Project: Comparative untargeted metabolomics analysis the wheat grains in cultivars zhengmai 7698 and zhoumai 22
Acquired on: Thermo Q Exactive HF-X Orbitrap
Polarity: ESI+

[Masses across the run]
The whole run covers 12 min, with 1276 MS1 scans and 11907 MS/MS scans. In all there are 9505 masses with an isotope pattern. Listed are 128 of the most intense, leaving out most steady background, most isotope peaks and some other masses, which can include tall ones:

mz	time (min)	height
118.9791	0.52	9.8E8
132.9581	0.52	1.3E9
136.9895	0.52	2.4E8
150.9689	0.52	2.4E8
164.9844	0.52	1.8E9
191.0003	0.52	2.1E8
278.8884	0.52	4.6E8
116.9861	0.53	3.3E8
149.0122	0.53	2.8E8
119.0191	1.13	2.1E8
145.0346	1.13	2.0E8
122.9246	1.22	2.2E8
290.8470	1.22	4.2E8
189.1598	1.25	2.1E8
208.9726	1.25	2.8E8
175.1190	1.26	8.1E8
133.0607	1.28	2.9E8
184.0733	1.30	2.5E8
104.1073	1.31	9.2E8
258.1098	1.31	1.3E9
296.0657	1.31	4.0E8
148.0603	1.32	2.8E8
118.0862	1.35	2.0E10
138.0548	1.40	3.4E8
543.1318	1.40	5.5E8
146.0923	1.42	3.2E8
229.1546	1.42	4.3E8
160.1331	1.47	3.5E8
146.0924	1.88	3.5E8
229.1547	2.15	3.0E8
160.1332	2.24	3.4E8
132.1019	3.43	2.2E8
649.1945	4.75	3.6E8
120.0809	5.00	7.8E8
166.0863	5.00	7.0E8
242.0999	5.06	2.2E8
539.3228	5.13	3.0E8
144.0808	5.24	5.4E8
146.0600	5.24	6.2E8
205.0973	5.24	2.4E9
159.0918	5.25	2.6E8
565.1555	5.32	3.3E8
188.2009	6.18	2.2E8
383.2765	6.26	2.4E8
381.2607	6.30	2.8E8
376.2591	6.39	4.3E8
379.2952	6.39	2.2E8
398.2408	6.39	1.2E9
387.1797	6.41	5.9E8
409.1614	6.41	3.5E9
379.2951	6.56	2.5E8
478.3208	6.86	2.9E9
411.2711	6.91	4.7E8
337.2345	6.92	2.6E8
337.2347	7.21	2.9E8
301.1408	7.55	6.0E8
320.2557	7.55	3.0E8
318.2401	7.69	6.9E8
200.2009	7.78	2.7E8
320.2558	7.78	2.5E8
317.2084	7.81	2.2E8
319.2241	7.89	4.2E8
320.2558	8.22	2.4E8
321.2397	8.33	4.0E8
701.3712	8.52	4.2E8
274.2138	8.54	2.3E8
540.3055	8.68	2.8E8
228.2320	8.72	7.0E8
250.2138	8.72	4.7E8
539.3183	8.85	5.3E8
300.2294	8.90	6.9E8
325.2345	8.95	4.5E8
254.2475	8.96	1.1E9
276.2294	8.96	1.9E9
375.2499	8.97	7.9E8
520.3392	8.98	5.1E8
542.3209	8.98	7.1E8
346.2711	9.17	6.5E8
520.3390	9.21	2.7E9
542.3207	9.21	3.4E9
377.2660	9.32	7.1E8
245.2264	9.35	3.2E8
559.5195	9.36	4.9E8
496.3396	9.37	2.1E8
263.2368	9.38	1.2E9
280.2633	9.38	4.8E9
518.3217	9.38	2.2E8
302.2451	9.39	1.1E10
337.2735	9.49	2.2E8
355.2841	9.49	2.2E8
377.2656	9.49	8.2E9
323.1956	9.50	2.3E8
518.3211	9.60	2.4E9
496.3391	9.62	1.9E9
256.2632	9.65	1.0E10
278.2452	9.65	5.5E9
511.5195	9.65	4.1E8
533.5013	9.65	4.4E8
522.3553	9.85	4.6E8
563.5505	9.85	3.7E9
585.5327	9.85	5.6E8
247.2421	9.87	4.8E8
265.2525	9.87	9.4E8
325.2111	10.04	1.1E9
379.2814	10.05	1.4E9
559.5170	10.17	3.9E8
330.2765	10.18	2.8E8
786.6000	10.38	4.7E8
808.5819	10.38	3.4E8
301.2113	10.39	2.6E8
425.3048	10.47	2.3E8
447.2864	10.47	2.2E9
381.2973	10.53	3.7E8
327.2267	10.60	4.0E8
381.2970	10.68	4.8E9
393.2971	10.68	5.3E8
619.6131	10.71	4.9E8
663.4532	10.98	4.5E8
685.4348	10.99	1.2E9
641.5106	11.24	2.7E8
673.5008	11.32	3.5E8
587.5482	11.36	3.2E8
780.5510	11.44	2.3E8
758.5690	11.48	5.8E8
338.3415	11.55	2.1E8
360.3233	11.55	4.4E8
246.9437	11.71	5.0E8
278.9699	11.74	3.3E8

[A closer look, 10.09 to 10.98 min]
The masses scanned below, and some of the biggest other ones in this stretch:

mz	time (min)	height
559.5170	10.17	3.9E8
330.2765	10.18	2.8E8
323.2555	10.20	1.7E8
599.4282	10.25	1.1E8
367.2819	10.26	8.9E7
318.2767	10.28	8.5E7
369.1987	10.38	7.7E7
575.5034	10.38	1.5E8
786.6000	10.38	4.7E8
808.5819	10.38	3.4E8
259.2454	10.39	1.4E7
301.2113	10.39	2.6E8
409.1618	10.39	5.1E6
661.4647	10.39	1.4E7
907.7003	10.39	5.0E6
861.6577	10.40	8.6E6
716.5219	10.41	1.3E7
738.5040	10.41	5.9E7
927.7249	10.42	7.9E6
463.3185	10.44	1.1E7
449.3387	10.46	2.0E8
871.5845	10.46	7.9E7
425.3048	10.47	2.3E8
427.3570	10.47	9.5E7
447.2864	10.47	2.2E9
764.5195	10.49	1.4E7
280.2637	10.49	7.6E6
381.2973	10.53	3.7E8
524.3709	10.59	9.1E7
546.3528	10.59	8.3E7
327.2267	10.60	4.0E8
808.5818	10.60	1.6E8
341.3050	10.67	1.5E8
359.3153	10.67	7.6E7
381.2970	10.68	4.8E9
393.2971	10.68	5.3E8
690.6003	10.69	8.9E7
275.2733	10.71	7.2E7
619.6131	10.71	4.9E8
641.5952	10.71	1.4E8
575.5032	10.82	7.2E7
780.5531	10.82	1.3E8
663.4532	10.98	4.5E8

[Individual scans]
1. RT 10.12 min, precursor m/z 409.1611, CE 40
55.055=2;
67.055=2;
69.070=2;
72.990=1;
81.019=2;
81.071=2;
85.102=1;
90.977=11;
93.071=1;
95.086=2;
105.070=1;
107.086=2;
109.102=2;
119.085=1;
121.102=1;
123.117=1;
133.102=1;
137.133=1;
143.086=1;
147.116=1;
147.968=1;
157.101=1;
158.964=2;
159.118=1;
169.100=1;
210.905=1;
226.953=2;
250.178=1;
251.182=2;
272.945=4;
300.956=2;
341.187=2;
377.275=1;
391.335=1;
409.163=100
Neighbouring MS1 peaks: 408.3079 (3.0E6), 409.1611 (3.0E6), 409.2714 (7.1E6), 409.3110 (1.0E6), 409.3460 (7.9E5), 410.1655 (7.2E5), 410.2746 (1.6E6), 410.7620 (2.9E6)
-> Small ions: 159.118 C12H15+, 157.101 C12H13+, 143.086 C11H11+, 137.133 C10H17+, 133.102 C10H13+, 123.117 C9H15+, 121.102 C9H13+, 119.085 C9H11+, 109.102 C8H13+, 107.086 C8H11+, 105.070 C8H9+, 95.086 C7H11+, 85.102 C6H13+, 81.071 C6H9+, 69.070 C5H9+, 67.055 C5H7+, 55.055 C4H7+. No confident formula. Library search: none. The spectrum may be mixed.

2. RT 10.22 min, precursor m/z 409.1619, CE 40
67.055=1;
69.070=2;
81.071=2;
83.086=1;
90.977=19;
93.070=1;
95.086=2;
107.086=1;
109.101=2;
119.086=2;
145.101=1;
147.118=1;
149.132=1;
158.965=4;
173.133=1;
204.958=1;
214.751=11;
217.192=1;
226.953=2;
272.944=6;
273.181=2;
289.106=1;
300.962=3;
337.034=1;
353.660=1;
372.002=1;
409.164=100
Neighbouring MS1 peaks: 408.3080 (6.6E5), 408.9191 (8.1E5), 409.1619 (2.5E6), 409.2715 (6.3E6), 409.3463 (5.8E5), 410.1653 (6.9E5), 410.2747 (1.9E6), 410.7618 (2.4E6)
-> Best ion formula, uncertain: C22H26NaO6+. A better scan would help confirm this. The spectrum may be mixed.

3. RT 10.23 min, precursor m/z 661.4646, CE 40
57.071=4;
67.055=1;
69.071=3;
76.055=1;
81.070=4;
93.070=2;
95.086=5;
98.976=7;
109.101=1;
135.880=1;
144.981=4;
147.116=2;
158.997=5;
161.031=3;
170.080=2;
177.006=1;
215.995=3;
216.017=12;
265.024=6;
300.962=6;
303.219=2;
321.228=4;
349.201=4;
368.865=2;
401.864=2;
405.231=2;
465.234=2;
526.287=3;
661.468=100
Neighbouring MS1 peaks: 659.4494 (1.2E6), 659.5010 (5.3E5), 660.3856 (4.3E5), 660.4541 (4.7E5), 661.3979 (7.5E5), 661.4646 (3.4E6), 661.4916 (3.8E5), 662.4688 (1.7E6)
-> Best ion formula, uncertain: C37H66NaO8+.

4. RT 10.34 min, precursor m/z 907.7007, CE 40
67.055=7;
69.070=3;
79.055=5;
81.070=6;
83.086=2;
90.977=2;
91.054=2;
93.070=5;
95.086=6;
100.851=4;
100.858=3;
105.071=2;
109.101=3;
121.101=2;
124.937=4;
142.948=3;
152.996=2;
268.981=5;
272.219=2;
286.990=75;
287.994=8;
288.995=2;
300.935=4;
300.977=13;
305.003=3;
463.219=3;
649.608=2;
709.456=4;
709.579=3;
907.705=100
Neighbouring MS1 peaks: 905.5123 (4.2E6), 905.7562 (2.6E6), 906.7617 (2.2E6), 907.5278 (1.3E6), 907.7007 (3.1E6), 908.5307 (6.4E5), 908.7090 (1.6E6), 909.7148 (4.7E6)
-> Small ions: 95.086 C7H11+, 93.070 C7H9+, 81.070 C6H9+, 79.055 C6H7+, 67.055 C5H7+. No confident formula. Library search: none.

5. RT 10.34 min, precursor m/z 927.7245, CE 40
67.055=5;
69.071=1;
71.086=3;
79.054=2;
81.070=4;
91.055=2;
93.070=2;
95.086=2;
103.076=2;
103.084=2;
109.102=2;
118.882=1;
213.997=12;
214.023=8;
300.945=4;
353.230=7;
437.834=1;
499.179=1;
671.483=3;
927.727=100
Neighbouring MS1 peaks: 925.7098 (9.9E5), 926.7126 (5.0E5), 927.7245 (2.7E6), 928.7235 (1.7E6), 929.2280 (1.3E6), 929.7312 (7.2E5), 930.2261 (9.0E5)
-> Best ion formula, uncertain: C55H100NaO9+. A better scan would help confirm this.

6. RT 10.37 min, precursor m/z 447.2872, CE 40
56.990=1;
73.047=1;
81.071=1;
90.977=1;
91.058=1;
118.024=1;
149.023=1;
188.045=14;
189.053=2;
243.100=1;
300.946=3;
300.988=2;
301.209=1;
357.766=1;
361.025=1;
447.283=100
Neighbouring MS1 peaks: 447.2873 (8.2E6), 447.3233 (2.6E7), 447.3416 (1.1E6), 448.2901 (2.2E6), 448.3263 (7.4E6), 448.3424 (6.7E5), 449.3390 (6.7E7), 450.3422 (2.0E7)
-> Small ions: 81.071 C6H9+. Formula candidates: C23H44O6P+, score 0.47. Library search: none. The spectrum may be mixed.

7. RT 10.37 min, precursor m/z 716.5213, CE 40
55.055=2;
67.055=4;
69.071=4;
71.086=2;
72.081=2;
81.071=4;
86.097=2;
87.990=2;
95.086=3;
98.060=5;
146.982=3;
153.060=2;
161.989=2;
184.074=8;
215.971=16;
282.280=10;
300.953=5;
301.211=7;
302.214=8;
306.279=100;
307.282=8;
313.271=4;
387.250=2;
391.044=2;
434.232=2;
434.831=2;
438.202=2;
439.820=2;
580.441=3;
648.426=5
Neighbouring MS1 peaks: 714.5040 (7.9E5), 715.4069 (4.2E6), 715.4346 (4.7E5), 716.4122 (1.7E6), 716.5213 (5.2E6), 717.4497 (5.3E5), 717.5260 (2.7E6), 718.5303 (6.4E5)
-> C39H75NO8P+; most likely C39H74NO8P as [M+H]+. No structure assigned. (p = 0.81). Class: Glycerophospholipids.
Peak formulas, by exact mass:
  67.055: C5H7+
  69.071: C5H9+
  81.071: C6H9+
  98.060: C5H8NO+
  184.074: C5H15NO4P+
  282.280: C18H36NO+
  302.214: C19H28NO2+
  306.279: C20H36NO+

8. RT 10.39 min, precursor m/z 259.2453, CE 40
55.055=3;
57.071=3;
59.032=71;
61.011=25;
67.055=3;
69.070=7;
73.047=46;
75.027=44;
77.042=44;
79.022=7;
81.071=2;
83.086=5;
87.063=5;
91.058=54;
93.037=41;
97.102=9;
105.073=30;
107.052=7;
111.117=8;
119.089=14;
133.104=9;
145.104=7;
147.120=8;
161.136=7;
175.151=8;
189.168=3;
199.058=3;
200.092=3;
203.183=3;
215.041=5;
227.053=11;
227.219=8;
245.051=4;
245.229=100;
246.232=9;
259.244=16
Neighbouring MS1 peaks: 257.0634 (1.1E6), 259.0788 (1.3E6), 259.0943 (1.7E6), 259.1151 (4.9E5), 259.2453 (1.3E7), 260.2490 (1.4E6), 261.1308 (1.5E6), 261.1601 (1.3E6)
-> No confident formula. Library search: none.

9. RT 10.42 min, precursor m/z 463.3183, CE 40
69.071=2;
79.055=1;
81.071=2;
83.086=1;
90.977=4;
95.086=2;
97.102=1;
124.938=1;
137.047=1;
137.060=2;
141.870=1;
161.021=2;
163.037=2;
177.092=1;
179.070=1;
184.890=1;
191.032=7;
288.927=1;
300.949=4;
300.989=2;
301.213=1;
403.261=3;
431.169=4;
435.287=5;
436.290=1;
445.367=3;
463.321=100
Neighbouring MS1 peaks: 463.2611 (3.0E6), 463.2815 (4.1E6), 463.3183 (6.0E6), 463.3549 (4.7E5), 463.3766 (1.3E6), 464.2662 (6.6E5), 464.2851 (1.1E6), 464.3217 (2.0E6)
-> Best ion formula, uncertain: C29H44NaO3+. This ion alone may not settle the call. The spectrum may be mixed.

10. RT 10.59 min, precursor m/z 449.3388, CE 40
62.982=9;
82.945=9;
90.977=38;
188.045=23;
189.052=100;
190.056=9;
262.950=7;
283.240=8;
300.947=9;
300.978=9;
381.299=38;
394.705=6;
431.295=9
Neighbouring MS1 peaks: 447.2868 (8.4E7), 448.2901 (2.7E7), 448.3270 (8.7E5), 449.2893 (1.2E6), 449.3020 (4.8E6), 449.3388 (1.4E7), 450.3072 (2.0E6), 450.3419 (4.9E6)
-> Composition C29H46NaO2+; not identified further. This ion alone may not settle the call.

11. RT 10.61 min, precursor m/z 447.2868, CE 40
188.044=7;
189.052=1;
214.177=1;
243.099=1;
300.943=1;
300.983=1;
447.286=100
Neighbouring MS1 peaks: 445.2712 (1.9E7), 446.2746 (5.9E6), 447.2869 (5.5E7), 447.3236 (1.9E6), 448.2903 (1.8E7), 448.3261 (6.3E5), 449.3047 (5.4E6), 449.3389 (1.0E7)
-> Best ion formula, uncertain: C28H40NaO3+. (p = 0.51).
Peak formulas, by exact mass:
  188.044: C9H9NaO3+•
  189.052: C9H10NaO3+
  243.099: C13H16NaO3+
  447.286: C28H40NaO3+ precursor

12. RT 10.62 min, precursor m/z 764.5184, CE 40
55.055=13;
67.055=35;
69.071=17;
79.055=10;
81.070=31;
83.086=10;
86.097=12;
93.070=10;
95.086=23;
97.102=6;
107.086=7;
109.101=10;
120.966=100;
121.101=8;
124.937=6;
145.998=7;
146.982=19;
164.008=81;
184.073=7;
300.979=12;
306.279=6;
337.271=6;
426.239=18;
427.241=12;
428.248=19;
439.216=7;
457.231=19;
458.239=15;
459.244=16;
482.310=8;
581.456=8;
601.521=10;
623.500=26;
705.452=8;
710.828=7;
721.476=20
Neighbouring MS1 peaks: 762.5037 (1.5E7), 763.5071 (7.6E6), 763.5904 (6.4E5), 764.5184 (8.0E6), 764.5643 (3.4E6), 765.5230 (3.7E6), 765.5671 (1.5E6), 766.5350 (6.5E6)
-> Composition C41H76NNaO8P+; not identified further. (p = 0.95). Class: Glycerophospholipids.
Peak formulas, by exact mass:
  55.055: C4H7+
  67.055: C5H7+
  69.071: C5H9+
  79.055: C6H7+
  81.070: C6H9+
  83.086: C6H11+
  86.097: C5H12N+
  93.070: C7H9+
  95.086: C7H11+
  97.102: C7H13+
  107.086: C8H11+
  109.101: C8H13+
  121.101: C9H13+
  145.998: C2H6NNaO3P+
  146.982: C2H5NaO4P+
  164.008: C2H8NNaO4P+
  306.279: C20H36NO+
  337.271: C19H38NaO3+
  426.239: C20H38NNaO5P+
  623.500: C39H68NaO4+ (C2H8NO4P lost)

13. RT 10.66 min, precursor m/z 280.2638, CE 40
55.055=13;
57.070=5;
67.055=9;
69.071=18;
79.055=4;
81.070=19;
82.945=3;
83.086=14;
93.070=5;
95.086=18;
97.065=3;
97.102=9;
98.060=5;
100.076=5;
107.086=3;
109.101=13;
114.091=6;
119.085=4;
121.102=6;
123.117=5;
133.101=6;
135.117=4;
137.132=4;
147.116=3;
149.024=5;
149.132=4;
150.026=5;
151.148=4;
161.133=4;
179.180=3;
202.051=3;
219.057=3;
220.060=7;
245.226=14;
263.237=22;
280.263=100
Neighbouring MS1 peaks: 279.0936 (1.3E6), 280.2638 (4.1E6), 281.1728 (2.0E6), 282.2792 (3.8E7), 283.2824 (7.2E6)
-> Composition C18H34NO+; not identified further. (p = 1.00). Class: Fatty Acyls.
Peak formulas, by exact mass:
  55.055: C4H7+
  57.070: C4H9+
  67.055: C5H7+
  69.071: C5H9+
  79.055: C6H7+
  81.070: C6H9+ (C12H25NO lost)
  83.086: C6H11+ (C12H23NO lost)
  93.070: C7H9+ (C11H25NO lost)
  95.086: C7H11+ (C11H23NO lost)
  97.065: C6H9O+ (C12H25N lost)
  97.102: C7H13+ (C11H21NO lost)
  98.060: C5H8NO+ (C13H26 lost)
  100.076: C5H10NO+ (C13H24 lost)
  107.086: C8H11+ (C10H23NO lost)
  109.101: C8H13+ (C10H21NO lost)
  114.091: C6H12NO+ (C12H22 lost)
  119.085: C9H11+
  121.102: C9H13+ (C9H21NO lost)
  123.117: C9H15+ (C9H19NO lost)
  133.101: C10H13+
  135.117: C10H15+ (C8H19NO lost)
  137.132: C10H17+ (C8H17NO lost)
  147.116: C11H15+
  149.132: C11H17+ (C7H17NO lost)
  151.148: C11H19+ (C7H15NO lost)
  179.180: C13H23+ (C5H11NO lost)
  245.226: C18H29+ (H2O + NH3 lost)
  263.237: C18H31O+ (NH3 lost)
  280.263: C18H34NO+ precursor

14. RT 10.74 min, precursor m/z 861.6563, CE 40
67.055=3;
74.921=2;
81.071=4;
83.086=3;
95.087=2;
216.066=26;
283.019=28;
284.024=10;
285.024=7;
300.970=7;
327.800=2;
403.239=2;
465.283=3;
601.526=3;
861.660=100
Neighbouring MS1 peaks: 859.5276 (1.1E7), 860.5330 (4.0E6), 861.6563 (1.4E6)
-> Small ions: 83.086 C6H11+, 81.071 C6H9+, 67.055 C5H7+. No confident formula. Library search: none.

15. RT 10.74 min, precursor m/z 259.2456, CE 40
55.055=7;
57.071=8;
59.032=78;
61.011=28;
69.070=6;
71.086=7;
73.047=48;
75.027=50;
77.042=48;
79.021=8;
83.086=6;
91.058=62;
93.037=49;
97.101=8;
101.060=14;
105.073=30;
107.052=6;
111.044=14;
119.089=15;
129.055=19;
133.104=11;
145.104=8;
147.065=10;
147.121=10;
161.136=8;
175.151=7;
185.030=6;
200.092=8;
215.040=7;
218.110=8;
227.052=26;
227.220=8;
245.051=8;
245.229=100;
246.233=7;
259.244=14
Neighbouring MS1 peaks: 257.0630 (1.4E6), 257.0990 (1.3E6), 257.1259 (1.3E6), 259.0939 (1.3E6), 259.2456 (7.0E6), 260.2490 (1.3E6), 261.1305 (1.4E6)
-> Small ions: 71.086 C5H11+, 57.071 C4H9+, 55.055 C4H7+. No confident formula. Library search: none.

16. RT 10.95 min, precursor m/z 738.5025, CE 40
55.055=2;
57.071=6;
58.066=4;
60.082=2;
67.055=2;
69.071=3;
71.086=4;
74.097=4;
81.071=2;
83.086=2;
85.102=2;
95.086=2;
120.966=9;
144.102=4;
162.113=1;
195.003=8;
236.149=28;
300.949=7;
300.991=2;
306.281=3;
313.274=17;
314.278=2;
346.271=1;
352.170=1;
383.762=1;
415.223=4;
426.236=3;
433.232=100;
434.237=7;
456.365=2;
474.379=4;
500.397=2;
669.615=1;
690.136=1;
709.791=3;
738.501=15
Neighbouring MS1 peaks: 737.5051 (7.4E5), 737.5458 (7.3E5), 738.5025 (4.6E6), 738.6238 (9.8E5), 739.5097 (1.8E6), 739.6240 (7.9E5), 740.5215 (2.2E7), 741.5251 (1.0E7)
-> This mass peaks at the same time as that of scan 7, and together they fit one molecule, C39H74NO8P, as [M+H]+ there and [M+Na]+ here. [M+Na]+ of C39H74NO8P; probably LNAPE 16:0/N-18:2, CCCCCC=CCC=CCCCCCCCC(=O)NCCOP(=O)(O)OCC(O)COC(=O)CCCCCCCCCCCCCCC or a near isomer. (p = 0.73).
Peak formulas, by exact mass:
  57.071: C4H9+
  58.066: C3H8N+
  195.003: C3H9NaO6P+
  236.149: C10H22NO5+
  313.274: C19H37O3+
  433.232: C19H39NaO7P+
  738.501: C39H74NNaO8P+ precursor

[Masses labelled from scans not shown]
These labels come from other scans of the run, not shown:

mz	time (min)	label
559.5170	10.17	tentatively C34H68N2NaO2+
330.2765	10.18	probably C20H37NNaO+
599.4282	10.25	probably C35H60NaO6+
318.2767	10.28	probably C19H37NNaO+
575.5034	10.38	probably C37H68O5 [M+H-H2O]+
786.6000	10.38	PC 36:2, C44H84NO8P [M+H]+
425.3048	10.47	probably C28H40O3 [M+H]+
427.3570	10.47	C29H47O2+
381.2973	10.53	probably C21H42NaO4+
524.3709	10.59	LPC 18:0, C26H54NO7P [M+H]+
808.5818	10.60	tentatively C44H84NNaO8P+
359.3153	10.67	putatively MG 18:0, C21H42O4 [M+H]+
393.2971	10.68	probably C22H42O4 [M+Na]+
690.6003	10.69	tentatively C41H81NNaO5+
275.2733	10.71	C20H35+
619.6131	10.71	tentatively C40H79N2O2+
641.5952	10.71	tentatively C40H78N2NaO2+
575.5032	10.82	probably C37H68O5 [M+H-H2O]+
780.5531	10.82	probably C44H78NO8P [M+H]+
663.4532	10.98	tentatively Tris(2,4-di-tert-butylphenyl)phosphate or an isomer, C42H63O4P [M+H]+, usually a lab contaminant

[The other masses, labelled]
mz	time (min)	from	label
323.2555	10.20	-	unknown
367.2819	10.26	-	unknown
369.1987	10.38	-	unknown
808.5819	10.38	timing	probably [M+Na]+ of the molecule that gives 786.6000 (PC 36:2)
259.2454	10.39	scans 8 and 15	unknown
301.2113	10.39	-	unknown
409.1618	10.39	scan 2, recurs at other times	tentatively C22H26NaO6+ (the spectrum may be mixed) (perhaps background, or a peak's tail)
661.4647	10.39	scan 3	tentatively C37H66NaO8+
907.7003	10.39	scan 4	unknown
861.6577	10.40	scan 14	unknown
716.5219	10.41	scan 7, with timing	probably [M+H]+ of the molecule that gives 738.5040 (likely LNAPE 16:0/N-18:2 or an isomer)
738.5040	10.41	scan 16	likely LNAPE 16:0/N-18:2 or an isomer, C39H74NO8P [M+Na]+
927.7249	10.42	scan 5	tentatively C55H100NaO9+
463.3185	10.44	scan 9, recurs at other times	tentatively C29H44NaO3+ (the spectrum may be mixed) (perhaps background, or a peak's tail)
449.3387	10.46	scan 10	probably C29H46NaO2+
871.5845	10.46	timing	probably [2M+Na]+ of the molecule that gives 425.3048 (C28H40O3)
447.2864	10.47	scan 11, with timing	probably [M+Na]+ of the molecule that gives 425.3048 (C28H40O3)
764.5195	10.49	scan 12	C41H76NNaO8P+
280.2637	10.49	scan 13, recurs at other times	C18H34NO+ (perhaps background, or a peak's tail)
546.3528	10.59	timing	probably [M+Na]+ of the molecule that gives 524.3709 (LPC 18:0)
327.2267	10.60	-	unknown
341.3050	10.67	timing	probably [M+H-H2O]+ of the molecule that gives 359.3153 (putatively MG 18:0)
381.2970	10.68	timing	probably [M+Na]+ of the molecule that gives 359.3153 (putatively MG 18:0)

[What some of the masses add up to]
- At 10.38 min, 2 masses probably come from one molecule, PC 36:2 (C44H84NO8P): 786.6000 [M+H]+ and 808.5819 [M+Na]+.
- At 10.41 min, 2 masses probably come from one molecule, likely LNAPE 16:0/N-18:2 or an isomer (C39H74NO8P): 738.5040 [M+Na]+ and 716.5219 [M+H]+.
- At 10.47 min, 3 masses probably come from one molecule, C28H40O3: 425.3048 [M+H]+, 447.2864 [M+Na]+ and 871.5845 [2M+Na]+.
- At 10.59 min, 2 masses probably come from one molecule, LPC 18:0 (C26H54NO7P): 524.3709 [M+H]+ and 546.3528 [M+Na]+.
- At 10.67 min, 3 masses probably come from one molecule, putatively MG 18:0 (C21H42O4): 359.3153 [M+H]+, 381.2970 [M+Na]+ and 341.3050 [M+H-H2O]+.